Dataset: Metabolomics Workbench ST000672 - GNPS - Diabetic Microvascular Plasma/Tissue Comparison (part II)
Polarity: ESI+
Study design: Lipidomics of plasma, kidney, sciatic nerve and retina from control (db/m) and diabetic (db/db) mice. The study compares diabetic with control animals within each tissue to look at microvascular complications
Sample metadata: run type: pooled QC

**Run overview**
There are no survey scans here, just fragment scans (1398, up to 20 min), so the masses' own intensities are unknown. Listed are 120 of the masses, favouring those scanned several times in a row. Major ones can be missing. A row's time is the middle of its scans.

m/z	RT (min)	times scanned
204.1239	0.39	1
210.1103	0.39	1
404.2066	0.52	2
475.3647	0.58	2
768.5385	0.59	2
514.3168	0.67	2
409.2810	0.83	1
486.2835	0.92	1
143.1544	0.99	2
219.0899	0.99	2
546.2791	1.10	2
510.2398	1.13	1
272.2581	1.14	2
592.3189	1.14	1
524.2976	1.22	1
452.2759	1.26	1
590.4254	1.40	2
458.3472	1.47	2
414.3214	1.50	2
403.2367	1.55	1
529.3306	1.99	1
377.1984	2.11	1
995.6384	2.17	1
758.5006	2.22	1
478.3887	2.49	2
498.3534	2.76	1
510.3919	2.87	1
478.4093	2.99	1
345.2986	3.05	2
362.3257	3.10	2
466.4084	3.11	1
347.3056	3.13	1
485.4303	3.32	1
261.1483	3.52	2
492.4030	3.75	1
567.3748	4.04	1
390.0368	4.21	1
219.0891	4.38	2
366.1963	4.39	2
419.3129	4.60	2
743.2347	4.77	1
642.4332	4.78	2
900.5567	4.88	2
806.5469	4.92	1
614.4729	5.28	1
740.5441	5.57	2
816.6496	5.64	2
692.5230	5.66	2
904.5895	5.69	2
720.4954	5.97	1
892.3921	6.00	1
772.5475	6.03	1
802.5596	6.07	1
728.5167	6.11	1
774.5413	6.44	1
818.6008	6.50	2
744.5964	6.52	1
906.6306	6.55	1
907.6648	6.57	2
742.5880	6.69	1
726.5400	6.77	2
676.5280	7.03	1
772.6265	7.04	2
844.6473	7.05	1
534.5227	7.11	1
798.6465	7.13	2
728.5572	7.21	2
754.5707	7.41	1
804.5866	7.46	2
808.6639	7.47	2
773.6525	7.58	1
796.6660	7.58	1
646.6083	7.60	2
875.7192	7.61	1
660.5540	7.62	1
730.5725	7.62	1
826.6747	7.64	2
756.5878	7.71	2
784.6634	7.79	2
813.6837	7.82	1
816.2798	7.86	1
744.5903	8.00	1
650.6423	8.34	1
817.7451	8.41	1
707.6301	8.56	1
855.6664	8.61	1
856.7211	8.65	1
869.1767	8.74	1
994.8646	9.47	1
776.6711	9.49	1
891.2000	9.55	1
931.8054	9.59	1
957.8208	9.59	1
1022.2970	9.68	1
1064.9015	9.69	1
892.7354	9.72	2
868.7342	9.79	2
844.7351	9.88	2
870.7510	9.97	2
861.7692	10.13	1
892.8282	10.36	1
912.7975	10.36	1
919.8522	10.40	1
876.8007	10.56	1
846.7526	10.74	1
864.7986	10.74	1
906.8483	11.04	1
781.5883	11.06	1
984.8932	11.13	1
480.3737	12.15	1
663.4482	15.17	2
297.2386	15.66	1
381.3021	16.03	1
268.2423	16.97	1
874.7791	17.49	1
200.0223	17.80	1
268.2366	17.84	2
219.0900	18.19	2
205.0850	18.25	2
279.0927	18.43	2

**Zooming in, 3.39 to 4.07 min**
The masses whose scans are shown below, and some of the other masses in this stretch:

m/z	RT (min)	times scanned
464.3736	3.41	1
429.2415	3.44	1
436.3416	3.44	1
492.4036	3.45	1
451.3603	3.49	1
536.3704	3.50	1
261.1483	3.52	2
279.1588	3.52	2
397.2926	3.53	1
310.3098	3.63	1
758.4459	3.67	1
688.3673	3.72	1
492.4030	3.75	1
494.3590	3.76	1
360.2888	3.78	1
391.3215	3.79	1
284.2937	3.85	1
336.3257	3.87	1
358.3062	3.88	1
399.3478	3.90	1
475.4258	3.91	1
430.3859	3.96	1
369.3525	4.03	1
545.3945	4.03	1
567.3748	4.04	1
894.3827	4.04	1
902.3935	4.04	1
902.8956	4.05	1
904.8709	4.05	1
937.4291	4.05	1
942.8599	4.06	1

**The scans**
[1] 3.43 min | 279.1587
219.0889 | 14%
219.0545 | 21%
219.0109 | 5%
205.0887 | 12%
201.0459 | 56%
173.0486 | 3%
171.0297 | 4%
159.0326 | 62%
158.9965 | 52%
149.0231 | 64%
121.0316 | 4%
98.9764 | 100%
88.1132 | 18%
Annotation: Ion formula probably C16H23O4+. May be an in-source fragment. Much of the strong signal is not assigned to this ion.

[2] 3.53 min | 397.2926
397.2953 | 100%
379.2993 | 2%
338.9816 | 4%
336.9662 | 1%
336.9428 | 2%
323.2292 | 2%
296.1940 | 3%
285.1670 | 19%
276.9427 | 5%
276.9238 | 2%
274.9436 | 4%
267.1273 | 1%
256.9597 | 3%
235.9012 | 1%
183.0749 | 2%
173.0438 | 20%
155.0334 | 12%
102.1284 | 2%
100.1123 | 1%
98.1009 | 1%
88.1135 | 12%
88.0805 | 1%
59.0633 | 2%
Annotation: Fragments with one fitting formula: 102.1284 C6H16N+, 88.1135 C5H14N+. No confident formula. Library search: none.

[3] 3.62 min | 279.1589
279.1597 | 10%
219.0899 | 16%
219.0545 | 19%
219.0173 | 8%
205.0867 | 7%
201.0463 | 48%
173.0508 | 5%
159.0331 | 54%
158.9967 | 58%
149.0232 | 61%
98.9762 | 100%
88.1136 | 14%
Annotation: Reads as calcium adduct ion (CaC10H27N2O4+). Confidence 0.73.

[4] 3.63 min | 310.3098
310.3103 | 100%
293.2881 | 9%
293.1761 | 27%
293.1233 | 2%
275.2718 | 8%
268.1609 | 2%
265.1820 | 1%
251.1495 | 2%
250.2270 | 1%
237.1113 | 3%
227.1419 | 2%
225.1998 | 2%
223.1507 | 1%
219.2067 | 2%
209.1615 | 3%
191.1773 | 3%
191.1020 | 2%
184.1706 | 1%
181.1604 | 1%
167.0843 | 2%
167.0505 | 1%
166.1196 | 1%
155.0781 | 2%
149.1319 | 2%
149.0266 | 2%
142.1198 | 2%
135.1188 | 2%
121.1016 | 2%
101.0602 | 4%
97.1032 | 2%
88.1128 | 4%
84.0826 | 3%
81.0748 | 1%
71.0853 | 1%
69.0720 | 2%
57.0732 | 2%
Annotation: Ion formula probably C20H40NO+.

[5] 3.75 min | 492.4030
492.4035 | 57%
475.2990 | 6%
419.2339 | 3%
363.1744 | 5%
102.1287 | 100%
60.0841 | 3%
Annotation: Ion formula probably C30H54NO4+. Confidence 0.74.
Assigned peaks:
  102.1287: C6H16N+
  492.4035: C30H54NO4+ (precursor)

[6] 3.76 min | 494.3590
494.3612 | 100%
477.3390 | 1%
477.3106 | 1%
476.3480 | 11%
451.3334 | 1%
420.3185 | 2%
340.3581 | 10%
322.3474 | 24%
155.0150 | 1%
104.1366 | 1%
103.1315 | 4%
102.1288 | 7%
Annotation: Likely the lipid LPE O-20:1 (C25H52NO6P, [M+H]+). Confidence 0.88.
Assigned peaks:
  102.1288: C6H16N+
  322.3474: C22H44N+ loss of C3H9O6P
  340.3581: C22H46NO+ loss of C3H7O5P
  476.3480: C25H51NO5P+ loss of H2O
  494.3612: C25H53NO6P+ (precursor)

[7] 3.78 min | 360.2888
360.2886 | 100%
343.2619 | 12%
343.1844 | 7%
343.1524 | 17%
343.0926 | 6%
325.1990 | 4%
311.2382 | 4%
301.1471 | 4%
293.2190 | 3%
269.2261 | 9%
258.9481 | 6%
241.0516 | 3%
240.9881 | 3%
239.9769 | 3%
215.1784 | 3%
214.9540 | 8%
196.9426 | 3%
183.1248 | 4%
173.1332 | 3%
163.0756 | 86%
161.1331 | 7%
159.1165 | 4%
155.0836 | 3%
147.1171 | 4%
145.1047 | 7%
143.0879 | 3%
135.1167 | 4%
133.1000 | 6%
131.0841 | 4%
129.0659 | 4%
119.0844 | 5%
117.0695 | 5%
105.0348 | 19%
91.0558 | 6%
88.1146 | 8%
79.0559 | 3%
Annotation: Ion formula probably C23H38NO2+. This scan alone may not settle the call. Confidence 0.76.
Assigned peaks:
  105.0348: C7H5O+
  117.0695: C9H9+
  119.0844: C9H11+
  135.1167: C10H15+
  147.1171: C11H15+
  159.1165: C12H15+
  161.1331: C12H17+ loss of C11H21NO2
  163.0756: C10H11O2+ loss of C13H27N
  269.2261: C20H29+ loss of C3H9NO2
  311.2382: C22H31O+
  343.2619: C23H35O2+ loss of NH3
  360.2886: C23H38NO2+ (precursor)

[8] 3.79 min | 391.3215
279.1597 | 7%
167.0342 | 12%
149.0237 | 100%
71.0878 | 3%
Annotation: C25H43O3+; most likely C25H42O3 as [M+H]+. No structure assigned.

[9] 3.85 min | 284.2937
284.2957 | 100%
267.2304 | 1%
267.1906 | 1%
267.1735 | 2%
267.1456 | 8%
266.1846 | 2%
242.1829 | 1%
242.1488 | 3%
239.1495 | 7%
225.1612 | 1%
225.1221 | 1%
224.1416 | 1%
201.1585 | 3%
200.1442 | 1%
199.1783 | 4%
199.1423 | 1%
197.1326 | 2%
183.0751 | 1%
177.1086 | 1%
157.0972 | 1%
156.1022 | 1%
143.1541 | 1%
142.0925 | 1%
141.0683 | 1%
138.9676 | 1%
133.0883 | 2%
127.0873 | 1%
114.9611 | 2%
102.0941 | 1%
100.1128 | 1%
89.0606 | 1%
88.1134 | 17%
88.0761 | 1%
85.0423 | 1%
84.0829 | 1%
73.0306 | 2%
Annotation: Ion formula probably C18H38NO+.

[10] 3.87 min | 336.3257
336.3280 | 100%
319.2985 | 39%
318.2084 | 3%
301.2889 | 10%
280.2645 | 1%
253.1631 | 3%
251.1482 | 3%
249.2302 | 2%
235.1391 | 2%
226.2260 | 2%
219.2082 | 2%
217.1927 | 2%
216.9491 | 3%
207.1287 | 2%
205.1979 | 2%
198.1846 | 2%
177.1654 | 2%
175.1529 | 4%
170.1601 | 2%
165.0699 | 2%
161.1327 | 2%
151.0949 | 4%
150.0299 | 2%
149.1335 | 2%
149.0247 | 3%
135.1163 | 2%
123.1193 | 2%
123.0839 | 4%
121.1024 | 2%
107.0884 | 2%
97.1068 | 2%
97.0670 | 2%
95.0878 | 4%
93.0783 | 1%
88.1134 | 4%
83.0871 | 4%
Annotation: Ion formula probably C22H42NO+. Confidence 0.73.
Assigned peaks:
  83.0871: C6H11+
  88.1134: C5H14N+
  121.1024: C9H13+
  135.1163: C10H15+
  149.1335: C11H17+ loss of C11H25NO
  161.1327: C12H17+
  177.1654: C13H21+ loss of C9H21NO
  301.2889: C22H37+ loss of H2O + NH3
  319.2985: C22H39O+ loss of NH3
  336.3280: C22H42NO+ (precursor)

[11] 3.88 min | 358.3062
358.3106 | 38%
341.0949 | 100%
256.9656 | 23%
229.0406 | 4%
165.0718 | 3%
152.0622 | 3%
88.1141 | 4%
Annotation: Ion formula probably C22H41NNaO+. This ion alone may not settle the call. Much of the strong signal is not assigned to this ion.

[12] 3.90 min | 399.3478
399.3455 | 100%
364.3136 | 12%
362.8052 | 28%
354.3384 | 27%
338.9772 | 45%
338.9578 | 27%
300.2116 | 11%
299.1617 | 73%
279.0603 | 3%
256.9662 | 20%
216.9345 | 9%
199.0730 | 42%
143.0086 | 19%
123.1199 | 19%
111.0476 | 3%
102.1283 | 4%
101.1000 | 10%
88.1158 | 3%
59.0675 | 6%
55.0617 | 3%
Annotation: Neutral losses: H2O + NH3 to 364.3136. Fragments with one fitting formula: 102.1283 C6H16N+. No confident formula. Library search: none.

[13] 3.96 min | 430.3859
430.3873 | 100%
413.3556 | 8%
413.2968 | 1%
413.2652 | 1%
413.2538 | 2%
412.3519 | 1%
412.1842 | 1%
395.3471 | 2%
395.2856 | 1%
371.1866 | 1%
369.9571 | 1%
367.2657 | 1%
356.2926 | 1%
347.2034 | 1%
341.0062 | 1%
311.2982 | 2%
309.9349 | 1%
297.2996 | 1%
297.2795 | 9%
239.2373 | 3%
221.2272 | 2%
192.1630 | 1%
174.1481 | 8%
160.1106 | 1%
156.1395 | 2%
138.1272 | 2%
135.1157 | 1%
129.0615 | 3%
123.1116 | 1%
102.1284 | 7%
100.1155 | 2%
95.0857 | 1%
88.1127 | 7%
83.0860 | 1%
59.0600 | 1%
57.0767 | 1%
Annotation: C25H52NO4+; most likely C25H51NO4 as [M+H]+. No structure assigned. This scan alone may not settle the call. Confidence 0.79.
Possible structures for C25H51NO4 [M+H]+ (probability):
  0.14 CCCCCCCCCCCCCCCC(=O)OC(C)CN(CC(C)O)CC(C)O (in silico)
  0.86 something else
Assigned peaks:
  83.0860: C6H11+
  88.1127: C5H14N+
  95.0857: C7H11+
  102.1284: C6H16N+
  135.1157: C10H15+
  138.1272: C9H16N+
  156.1395: C9H18NO+
  174.1481: C9H20NO2+
  221.2272: C16H29+
  239.2373: C16H31O+ loss of C9H21NO3
  297.2795: C19H37O2+ loss of C6H15NO2
  430.3873: C25H52NO4+ (precursor)

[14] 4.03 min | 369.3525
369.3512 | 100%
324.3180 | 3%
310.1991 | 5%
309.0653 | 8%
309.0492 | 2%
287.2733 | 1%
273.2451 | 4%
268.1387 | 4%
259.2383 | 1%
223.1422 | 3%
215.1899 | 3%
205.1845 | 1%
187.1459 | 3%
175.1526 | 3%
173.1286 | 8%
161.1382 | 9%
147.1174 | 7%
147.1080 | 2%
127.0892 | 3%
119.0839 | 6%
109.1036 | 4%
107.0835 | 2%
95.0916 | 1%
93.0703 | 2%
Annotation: Ion formula C27H45+; adduct and structure open. This scan alone may not settle the call.

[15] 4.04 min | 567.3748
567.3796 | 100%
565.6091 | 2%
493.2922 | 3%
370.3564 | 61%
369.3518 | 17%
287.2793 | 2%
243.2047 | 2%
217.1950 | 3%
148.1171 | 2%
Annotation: C29H56N2NaO5S+; most likely C29H56N2O5S as [M+Na]+. No structure assigned. Confidence 0.85. Likely class: Fatty Acyls. This ion alone may not settle the call.
Assigned peaks:
  217.1950: C16H25+
  567.3796: C29H56N2NaO5S+ (precursor)

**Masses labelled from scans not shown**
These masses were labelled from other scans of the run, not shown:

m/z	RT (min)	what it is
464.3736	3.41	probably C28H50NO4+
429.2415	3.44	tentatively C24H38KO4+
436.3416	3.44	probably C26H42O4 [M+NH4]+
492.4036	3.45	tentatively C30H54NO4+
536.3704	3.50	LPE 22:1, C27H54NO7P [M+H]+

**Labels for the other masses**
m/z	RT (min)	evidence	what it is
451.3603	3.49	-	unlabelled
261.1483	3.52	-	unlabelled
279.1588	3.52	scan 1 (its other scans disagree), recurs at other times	tentatively C16H23O4+ (the spectrum may be mixed) (perhaps background, or a peak's tail)
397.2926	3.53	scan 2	unlabelled
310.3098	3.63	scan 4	tentatively C20H40NO+
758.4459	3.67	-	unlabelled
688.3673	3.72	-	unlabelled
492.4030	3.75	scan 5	tentatively C30H54NO4+
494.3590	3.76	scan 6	likely LPE O-20:1, C25H52NO6P [M+H]+
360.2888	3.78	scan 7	tentatively C23H38NO2+
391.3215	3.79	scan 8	probably C25H42O3 [M+H]+
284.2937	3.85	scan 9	tentatively C18H38NO+
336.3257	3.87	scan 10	tentatively C22H42NO+
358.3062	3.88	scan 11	tentatively C22H41NNaO+ (the spectrum may be mixed)
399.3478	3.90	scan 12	unlabelled
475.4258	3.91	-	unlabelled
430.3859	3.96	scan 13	probably C25H51NO4 [M+H]+
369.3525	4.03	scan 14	probably C27H45+
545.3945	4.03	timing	probably [M+H]+ of the molecule that gives 567.3748 (C29H56N2O5S)
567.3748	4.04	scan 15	probably C29H56N2O5S [M+Na]+
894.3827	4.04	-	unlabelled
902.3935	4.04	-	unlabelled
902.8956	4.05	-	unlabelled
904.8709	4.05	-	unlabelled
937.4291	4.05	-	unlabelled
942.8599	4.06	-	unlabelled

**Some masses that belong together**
- At 4.04 min, 2 masses probably come from one molecule, C29H56N2O5S: 567.3748 [M+Na]+ and 545.3945 [M+H]+.